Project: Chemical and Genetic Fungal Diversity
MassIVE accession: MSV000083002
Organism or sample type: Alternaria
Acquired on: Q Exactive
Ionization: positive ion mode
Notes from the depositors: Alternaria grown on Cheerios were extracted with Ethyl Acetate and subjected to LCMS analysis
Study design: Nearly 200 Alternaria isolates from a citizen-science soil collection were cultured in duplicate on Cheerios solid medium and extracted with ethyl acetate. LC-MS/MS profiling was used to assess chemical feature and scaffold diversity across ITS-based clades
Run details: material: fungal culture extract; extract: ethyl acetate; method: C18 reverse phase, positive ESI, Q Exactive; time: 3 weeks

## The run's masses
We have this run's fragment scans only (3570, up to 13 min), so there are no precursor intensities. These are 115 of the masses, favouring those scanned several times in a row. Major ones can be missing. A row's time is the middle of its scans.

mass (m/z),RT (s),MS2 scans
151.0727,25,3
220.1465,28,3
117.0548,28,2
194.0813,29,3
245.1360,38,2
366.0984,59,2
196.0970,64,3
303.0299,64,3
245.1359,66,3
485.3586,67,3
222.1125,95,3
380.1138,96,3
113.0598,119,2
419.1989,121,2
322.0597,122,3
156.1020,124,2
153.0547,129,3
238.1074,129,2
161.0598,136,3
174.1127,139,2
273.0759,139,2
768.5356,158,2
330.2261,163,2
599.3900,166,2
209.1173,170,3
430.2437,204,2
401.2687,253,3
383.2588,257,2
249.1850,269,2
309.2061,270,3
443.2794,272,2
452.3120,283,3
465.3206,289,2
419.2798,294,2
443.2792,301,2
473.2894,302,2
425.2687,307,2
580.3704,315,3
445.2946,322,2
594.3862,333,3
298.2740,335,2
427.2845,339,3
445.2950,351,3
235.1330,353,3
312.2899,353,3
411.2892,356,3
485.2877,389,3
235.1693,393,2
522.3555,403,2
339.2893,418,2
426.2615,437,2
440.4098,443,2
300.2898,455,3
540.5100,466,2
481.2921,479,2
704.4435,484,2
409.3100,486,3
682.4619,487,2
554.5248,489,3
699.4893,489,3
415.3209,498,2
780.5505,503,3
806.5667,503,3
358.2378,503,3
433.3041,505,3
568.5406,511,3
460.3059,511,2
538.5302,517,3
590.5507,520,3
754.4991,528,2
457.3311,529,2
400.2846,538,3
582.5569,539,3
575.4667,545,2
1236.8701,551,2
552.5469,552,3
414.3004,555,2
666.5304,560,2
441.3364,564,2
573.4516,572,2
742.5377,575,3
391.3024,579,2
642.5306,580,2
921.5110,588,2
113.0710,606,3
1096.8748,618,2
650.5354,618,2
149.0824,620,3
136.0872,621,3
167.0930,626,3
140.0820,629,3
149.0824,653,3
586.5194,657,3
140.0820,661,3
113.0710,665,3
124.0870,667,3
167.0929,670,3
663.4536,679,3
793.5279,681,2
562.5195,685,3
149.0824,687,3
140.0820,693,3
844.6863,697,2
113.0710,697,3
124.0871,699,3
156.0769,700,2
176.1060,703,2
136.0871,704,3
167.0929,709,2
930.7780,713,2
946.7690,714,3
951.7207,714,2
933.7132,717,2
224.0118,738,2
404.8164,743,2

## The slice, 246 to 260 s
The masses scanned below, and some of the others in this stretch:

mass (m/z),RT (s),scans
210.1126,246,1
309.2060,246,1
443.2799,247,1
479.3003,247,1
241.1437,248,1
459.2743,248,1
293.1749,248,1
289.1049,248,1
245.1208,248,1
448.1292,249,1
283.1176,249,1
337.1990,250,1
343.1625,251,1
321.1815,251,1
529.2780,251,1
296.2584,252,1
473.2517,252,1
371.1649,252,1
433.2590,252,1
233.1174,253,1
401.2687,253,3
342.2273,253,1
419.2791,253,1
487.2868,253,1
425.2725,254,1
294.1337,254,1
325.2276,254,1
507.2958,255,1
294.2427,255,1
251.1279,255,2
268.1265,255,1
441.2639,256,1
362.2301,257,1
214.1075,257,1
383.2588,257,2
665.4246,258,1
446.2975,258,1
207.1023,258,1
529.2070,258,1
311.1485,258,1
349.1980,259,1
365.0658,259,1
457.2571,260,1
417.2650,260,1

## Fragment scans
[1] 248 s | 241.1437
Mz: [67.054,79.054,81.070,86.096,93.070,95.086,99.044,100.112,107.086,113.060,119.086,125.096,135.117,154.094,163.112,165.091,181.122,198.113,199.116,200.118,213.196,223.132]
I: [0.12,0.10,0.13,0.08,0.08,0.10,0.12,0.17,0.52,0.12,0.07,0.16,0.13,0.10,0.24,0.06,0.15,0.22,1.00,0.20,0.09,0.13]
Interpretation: Composition C13H21O4+; not identified further.
Fragment ions:
- 223.132 C13H19O3+
- 181.122 C11H17O2+
- 165.091 C10H13O2+
- 163.112 C11H15O+
- 135.117 C10H15+
- 125.096 C8H13O+
- 119.086 C9H11+
- 113.060 C6H9O2+
- 107.086 C8H11+
- 99.044 C5H7O2+
- 95.086 C7H11+
- 93.070 C7H9+
- 81.070 C6H9+
- 79.054 C6H7+
- 67.054 C5H7+

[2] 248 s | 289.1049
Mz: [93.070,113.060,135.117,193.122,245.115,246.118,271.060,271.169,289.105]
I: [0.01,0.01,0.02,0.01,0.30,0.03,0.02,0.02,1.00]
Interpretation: C14H18NaO5+; most likely C14H18O5 as [M+Na]+. No structure assigned.
Fragment ions:
- 289.105 C14H18NaO5+ (precursor)
- 245.115 C13H18NaO3+
- 135.117 C10H15+

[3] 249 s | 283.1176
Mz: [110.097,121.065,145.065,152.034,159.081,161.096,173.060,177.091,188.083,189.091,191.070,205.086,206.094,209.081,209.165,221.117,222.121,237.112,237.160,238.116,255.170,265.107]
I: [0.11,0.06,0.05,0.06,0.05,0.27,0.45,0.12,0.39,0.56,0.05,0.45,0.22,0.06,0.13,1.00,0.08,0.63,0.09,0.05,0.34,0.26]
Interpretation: C14H19O6+; most likely C14H18O6 as [M+H]+. No structure assigned.
Fragment ions:
- 265.107 C14H17O5+
- 237.112 C13H17O4+
- 221.117 C13H17O3+
- 209.081 C11H13O4+
- 206.094 C12H14O3+•
- 205.086 C12H13O3+
- 191.070 C11H11O3+
- 189.091 C12H13O2+
- 188.083 C12H12O2+•
- 177.091 C11H13O2+
- 173.060 C11H9O2+
- 161.096 C11H13O+
- 159.081 C11H11O+
- 145.065 C10H9O+
- 121.065 C8H9O+

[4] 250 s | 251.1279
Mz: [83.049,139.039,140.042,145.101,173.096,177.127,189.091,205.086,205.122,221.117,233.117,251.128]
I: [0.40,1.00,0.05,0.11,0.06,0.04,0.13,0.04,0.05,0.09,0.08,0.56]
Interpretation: C14H19O4+; most likely C14H18O4 as [M+H]+. No structure assigned.
Fragment ions:
- 251.128 C14H19O4+ (precursor)
- 233.117 C14H17O3+
- 221.117 C13H17O3+
- 205.122 C13H17O2+
- 189.091 C12H13O2+
- 173.096 C12H13O+
- 145.101 C11H13+
- 139.039 C7H7O3+
- 83.049 C5H7O+

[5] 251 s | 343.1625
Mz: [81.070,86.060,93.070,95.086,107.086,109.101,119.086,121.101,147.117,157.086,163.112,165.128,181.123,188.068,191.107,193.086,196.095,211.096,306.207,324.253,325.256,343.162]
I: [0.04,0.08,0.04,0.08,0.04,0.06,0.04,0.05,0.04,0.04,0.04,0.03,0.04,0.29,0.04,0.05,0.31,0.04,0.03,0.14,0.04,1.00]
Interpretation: C17H24N2NaO4+; most likely C17H24N2O4 as [M+Na]+. No structure assigned. Another ion of the same compound would help confirm this.
Fragment ions:
- 343.162 C17H24N2NaO4+ (precursor)
- 211.096 C11H15O4+
- 196.095 C8H15NNaO3+
- 193.086 C11H13O3+
- 191.107 C12H15O2+
- 188.068 C9H11NNaO2+
- 181.123 C11H17O2+
- 165.128 C11H17O+
- 163.112 C11H15O+
- 157.086 C8H13O3+
- 147.117 C11H15+
- 119.086 C9H11+
- 109.101 C8H13+
- 107.086 C8H11+
- 95.086 C7H11+
- 93.070 C7H9+
- 86.060 C4H8NO+
- 81.070 C6H9+

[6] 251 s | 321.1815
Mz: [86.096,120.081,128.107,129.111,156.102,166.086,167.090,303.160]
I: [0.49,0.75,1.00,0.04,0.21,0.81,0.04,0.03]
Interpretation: Elutes with scan 5, and together they fit one molecule, C17H24N2O4, as [M+Na]+ there and [M+H]+ here. That would make the ion C17H25N2O4+.
Fragment ions:
- 166.086 C9H12NO2+
- 128.107 C7H14NO+
- 120.081 C8H10N+

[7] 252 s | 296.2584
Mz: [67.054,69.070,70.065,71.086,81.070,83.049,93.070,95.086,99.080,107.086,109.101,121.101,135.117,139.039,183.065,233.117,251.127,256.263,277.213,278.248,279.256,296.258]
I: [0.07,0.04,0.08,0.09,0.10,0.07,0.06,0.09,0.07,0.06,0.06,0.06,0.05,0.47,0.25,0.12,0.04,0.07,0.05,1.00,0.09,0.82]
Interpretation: Composition C18H34NO2+; not identified further.
Fragment ions:
- 296.258 C18H34NO2+ (precursor)
- 278.248 C18H32NO+
- 135.117 C10H15+
- 109.101 C8H13+
- 107.086 C8H11+
- 99.080 C6H11O+
- 95.086 C7H11+
- 93.070 C7H9+
- 83.049 C5H7O+
- 81.070 C6H9+
- 71.086 C5H11+
- 70.065 C4H8N+
- 69.070 C5H9+
- 67.054 C5H7+

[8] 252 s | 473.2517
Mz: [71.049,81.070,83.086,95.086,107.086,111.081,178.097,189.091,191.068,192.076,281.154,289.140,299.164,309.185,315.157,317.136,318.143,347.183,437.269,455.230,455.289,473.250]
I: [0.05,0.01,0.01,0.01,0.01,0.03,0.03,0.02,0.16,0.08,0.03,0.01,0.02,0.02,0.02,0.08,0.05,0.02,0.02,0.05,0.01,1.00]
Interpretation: C25H38NaO7+; most likely C25H38O7 as [M+Na]+. No structure assigned.
Fragment ions:
- 473.250 C25H38NaO7+ (precursor)
- 347.183 C18H28NaO5+
- 318.143 C16H23NaO5+•
- 317.136 C16H22NaO5+
- 315.157 C17H24NaO4+
- 299.164 C19H23O3+
- 191.068 C9H12NaO3+
- 189.091 C12H13O2+
- 111.081 C7H11O+
- 107.086 C8H11+
- 95.086 C7H11+
- 83.086 C6H11+
- 81.070 C6H9+
- 71.049 C4H7O+

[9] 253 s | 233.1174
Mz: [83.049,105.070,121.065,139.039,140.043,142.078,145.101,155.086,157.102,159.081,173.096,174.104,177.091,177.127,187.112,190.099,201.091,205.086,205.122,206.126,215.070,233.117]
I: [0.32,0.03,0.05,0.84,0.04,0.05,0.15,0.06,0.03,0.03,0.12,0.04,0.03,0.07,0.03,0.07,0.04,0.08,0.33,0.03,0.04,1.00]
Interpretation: Elutes with scan 4, and the two masses fit one molecule, C14H18O4, as [M+H]+ there and [M+H-H2O]+ here. The ion is then C14H17O3+.
Fragment ions:
- 233.117 C14H17O3+ (precursor)
- 205.122 C13H17O2+
- 205.086 C12H13O3+
- 201.091 C13H13O2+
- 177.127 C12H17O+
- 173.096 C12H13O+
- 155.086 C12H11+
- 145.101 C11H13+
- 139.039 C7H7O3+
- 121.065 C8H9O+
- 83.049 C5H7O+

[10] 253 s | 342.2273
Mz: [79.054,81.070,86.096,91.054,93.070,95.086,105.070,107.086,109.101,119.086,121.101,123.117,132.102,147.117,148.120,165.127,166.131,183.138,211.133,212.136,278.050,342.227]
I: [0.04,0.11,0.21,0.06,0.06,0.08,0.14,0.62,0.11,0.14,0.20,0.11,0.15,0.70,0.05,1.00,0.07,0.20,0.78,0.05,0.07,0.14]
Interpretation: C18H32NO5+; most likely C18H31NO5 as [M+H]+. No structure assigned.
Fragment ions:
- 342.227 C18H32NO5+ (precursor)
- 211.133 C12H19O3+
- 183.138 C11H19O2+
- 165.127 C11H17O+
- 147.117 C11H15+
- 132.102 C6H14NO2+
- 123.117 C9H15+
- 119.086 C9H11+
- 109.101 C8H13+
- 107.086 C8H11+
- 105.070 C8H9+
- 95.086 C7H11+
- 93.070 C7H9+
- 91.054 C7H7+
- 86.096 C5H12N+
- 81.070 C6H9+
- 79.054 C6H7+

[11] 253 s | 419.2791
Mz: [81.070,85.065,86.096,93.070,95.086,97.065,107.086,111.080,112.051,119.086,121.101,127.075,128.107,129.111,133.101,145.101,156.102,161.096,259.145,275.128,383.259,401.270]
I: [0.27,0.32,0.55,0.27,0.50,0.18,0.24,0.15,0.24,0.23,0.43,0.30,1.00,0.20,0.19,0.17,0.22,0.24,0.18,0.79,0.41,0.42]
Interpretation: Mass differences fit 2 H2O to 383.259. Low-mass fragments fit 156.102 C8H14NO2+, 145.101 C11H13+, 133.101 C10H13+, 128.107 C7H14NO+, 127.075 C7H11O2+, 119.086 C9H11+, 112.051 C4H6N3O+, 111.080 C7H11O+, 107.086 C8H11+, 97.065 C6H9O+, 95.086 C7H11+, 93.070 C7H9+, 86.096 C5H12N+, 85.065 C5H9O+, 81.070 C6H9+.

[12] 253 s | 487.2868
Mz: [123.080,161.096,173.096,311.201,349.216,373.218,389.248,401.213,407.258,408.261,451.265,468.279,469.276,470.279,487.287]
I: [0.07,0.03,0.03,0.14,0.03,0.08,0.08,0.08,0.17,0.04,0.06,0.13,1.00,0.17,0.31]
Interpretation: Mass differences fit H2O to 469.276. Low-mass fragments fit 123.080 C8H11O+.

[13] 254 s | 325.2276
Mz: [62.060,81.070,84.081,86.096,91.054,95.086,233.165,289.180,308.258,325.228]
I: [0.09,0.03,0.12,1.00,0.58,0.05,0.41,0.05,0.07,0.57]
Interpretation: [M]+ of C21H29N2O. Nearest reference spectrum Denatonium, CC[N+](CC)(CC(=O)Nc1c(C)cccc1C)Cc1ccccc1; the fit is partial, so an isomer is as likely.
Fragment ions:
- 325.228 C21H29N2O+ (precursor)
- 233.165 C14H21N2O+
- 91.054 C7H7+
- 86.096 C5H12N+
- 84.081 C5H10N+

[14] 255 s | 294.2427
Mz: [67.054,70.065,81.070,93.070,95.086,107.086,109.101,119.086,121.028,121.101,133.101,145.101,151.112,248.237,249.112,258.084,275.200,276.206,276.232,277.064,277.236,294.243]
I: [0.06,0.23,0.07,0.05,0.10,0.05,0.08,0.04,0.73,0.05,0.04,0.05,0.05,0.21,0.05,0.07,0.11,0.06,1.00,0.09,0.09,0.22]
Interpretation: Composition C18H32NO2+; not identified further.
Fragment ions:
- 294.243 C18H32NO2+ (precursor)
- 276.232 C18H30NO+
- 248.237 C17H30N+
- 151.112 C10H15O+
- 145.101 C11H13+
- 133.101 C10H13+
- 121.028 C7H5O2+
- 119.086 C9H11+
- 109.101 C8H13+
- 107.086 C8H11+
- 95.086 C7H11+
- 93.070 C7H9+
- 81.070 C6H9+
- 67.054 C5H7+

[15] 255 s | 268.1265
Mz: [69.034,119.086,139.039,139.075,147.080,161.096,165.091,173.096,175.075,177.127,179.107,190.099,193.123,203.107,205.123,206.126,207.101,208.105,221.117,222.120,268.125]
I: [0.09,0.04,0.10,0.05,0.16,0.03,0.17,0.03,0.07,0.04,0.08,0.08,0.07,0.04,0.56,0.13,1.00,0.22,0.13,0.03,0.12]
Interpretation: Low-mass fragments fit 69.034 C4H5O+.

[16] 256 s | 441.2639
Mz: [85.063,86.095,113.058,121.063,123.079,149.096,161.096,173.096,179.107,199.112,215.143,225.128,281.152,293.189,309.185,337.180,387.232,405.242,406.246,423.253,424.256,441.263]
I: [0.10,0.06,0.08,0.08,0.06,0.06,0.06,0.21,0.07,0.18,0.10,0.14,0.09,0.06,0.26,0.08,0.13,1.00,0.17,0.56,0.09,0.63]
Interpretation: Composition C27H37O5+; not identified further.
Fragment ions:
- 441.263 C27H37O5+ (precursor)
- 423.253 C27H35O4+
- 405.242 C27H33O3+
- 387.232 C27H31O2+
- 337.180 C22H25O3+
- 309.185 C21H25O2+
- 293.189 C21H25O+
- 225.128 C16H17O+
- 215.143 C15H19O+
- 199.112 C14H15O+
- 179.107 C11H15O2+
- 173.096 C12H13O+
- 161.096 C11H13O+
- 149.096 C10H13O+

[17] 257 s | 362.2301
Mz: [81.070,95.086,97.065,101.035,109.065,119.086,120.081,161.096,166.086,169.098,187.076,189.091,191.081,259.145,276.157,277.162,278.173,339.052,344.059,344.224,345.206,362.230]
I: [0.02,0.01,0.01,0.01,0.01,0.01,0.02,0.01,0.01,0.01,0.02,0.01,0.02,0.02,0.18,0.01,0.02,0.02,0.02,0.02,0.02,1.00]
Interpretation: C19H33NNaO4+; most likely C19H33NO4 as [M+Na]+. No structure assigned. A better scan would help confirm this.
Fragment ions:
- 362.230 C19H33NNaO4+ (precursor)
- 278.173 C14H25NNaO3+
- 276.157 C14H23NNaO3+
- 189.091 C12H13O2+
- 187.076 C12H11O2+
- 166.086 C9H12NO2+
- 161.096 C11H13O+
- 120.081 C8H10N+
- 119.086 C9H11+
- 109.065 C7H9O+
- 97.065 C6H9O+
- 95.086 C7H11+
- 81.070 C6H9+

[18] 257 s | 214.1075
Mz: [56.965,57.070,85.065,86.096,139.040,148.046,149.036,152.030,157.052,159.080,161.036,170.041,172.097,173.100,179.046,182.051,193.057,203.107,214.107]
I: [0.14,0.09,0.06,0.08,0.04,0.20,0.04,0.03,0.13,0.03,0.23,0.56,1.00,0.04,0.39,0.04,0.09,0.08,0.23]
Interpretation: C10H16NO4+; most likely C10H15NO4 as [M+H]+. No structure assigned. Much of the strong signal is not assigned to this ion.

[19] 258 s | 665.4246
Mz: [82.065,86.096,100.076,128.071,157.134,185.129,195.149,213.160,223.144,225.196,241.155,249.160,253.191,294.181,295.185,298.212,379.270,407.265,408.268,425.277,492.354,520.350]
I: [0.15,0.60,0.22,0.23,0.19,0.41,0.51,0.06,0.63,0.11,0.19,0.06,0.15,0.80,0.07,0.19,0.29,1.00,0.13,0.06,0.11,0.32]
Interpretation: Low-mass fragments fit 157.134 C8H17N2O+, 128.071 C6H10NO2+, 100.076 C5H10NO+, 86.096 C5H12N+, 82.065 C5H8N+.

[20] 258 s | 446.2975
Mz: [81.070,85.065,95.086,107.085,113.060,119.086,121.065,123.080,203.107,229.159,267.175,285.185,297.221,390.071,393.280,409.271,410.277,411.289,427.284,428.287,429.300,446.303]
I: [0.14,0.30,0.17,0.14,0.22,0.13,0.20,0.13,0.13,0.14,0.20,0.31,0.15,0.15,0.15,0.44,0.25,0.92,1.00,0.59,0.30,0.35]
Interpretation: C27H41O5+; most likely C27H40O5 as [M+H]+. No structure assigned. The selected precursor is its M+1 isotope peak.

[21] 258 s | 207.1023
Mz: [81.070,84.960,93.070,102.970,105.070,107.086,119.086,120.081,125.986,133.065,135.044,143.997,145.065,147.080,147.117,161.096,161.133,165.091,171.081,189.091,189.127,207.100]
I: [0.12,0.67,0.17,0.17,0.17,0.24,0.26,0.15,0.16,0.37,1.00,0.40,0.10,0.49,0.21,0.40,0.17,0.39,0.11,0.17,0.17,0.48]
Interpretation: Mass differences fit H2O to 189.091, C2H2O to 165.091, CH2O2 to 161.096, C2H4O2 to 147.080. Low-mass fragments fit 147.117 C11H15+, 119.086 C9H11+, 107.086 C8H11+, 105.070 C8H9+, 93.070 C7H9+, 81.070 C6H9+.

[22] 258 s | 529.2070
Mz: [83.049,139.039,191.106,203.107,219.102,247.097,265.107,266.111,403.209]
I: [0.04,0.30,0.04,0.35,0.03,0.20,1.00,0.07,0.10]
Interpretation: Composition C28H33O10+; not identified further.
Fragment ions:
- 265.107 C14H17O5+
- 247.097 C14H15O4+
- 203.107 C13H15O2+
- 139.039 C7H7O3+
- 83.049 C5H7O+

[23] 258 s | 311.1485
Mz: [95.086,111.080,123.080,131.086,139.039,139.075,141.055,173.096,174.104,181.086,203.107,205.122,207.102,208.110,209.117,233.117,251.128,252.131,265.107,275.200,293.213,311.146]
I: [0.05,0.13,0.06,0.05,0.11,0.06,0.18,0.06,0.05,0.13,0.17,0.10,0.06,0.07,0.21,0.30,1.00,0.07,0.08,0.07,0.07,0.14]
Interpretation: C16H23O6+; most likely C16H22O6 as [M+H]+. No structure assigned.
Fragment ions:
- 311.146 C16H23O6+ (precursor)
- 265.107 C14H17O5+
- 251.128 C14H19O4+
- 233.117 C14H17O3+
- 209.117 C12H17O3+
- 207.102 C12H15O3+
- 205.122 C13H17O2+
- 203.107 C13H15O2+
- 181.086 C10H13O3+
- 173.096 C12H13O+
- 141.055 C7H9O3+
- 139.075 C8H11O2+
- 139.039 C7H7O3+
- 131.086 C10H11+
- 123.080 C8H11O+
- 111.080 C7H11O+
- 95.086 C7H11+

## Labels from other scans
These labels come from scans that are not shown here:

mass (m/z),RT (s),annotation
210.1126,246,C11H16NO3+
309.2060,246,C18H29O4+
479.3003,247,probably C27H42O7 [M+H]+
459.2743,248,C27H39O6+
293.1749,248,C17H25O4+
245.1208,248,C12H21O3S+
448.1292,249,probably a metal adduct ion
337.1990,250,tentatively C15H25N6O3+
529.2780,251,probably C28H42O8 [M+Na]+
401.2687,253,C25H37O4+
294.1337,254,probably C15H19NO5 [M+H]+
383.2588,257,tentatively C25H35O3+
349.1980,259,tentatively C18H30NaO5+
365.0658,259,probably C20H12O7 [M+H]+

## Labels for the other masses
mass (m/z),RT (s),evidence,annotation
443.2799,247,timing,probably [M+H-2H2O]+ of the molecule that gives 479.3003 (C27H42O7)
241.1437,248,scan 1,C13H21O4+
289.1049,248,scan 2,probably C14H18O5 [M+Na]+
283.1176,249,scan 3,probably C14H18O6 [M+H]+
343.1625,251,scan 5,probably C17H24N2O4 [M+Na]+
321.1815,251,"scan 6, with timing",probably [M+H]+ of the molecule that gives 343.1625 (C17H24N2O4)
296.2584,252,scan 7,C18H34NO2+
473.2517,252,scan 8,probably C25H38O7 [M+Na]+
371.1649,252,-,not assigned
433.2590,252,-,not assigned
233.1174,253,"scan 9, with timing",probably [M+H-H2O]+ of the molecule that gives 251.1279 (C14H18O4)
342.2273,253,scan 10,probably C18H31NO5 [M+H]+
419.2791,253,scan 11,not assigned
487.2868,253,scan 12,not assigned
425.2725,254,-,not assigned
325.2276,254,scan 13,"tentatively Denatonium or an isomer, C21H29N2O [M]+, usually a lab contaminant"
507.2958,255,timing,probably [M+H]+ of the molecule that gives 529.2780 (C28H42O8)
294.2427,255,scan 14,C18H32NO2+
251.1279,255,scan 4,probably C14H18O4 [M+H]+
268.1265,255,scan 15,not assigned
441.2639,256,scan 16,C27H37O5+
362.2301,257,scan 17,probably C19H33NO4 [M+Na]+
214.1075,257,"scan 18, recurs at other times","probably C10H15NO4 [M+H]+ (the spectrum may be mixed) (perhaps background, or a peak's tail)"
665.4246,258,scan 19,not assigned
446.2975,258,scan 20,perhaps an isotope peak of C27H41O5+
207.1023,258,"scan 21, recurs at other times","not assigned (perhaps background, or a peak's tail)"
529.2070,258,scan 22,C28H33O10+
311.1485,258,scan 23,probably C16H22O6 [M+H]+
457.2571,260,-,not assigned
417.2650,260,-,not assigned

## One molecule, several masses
- At 247 s, 2 masses probably come from one molecule, C27H42O7: 479.3003 [M+H]+ and 443.2799 [M+H-2H2O]+.
- At 251 s, 2 masses probably come from one molecule, C17H24N2O4: 343.1625 [M+Na]+ and 321.1815 [M+H]+.
- At 251 s, 2 masses probably come from one molecule, C28H42O8: 529.2780 [M+Na]+ and 507.2958 [M+H]+.
- At 255 s, 2 masses probably come from one molecule, C14H18O4: 251.1279 [M+H]+ and 233.1174 [M+H-H2O]+.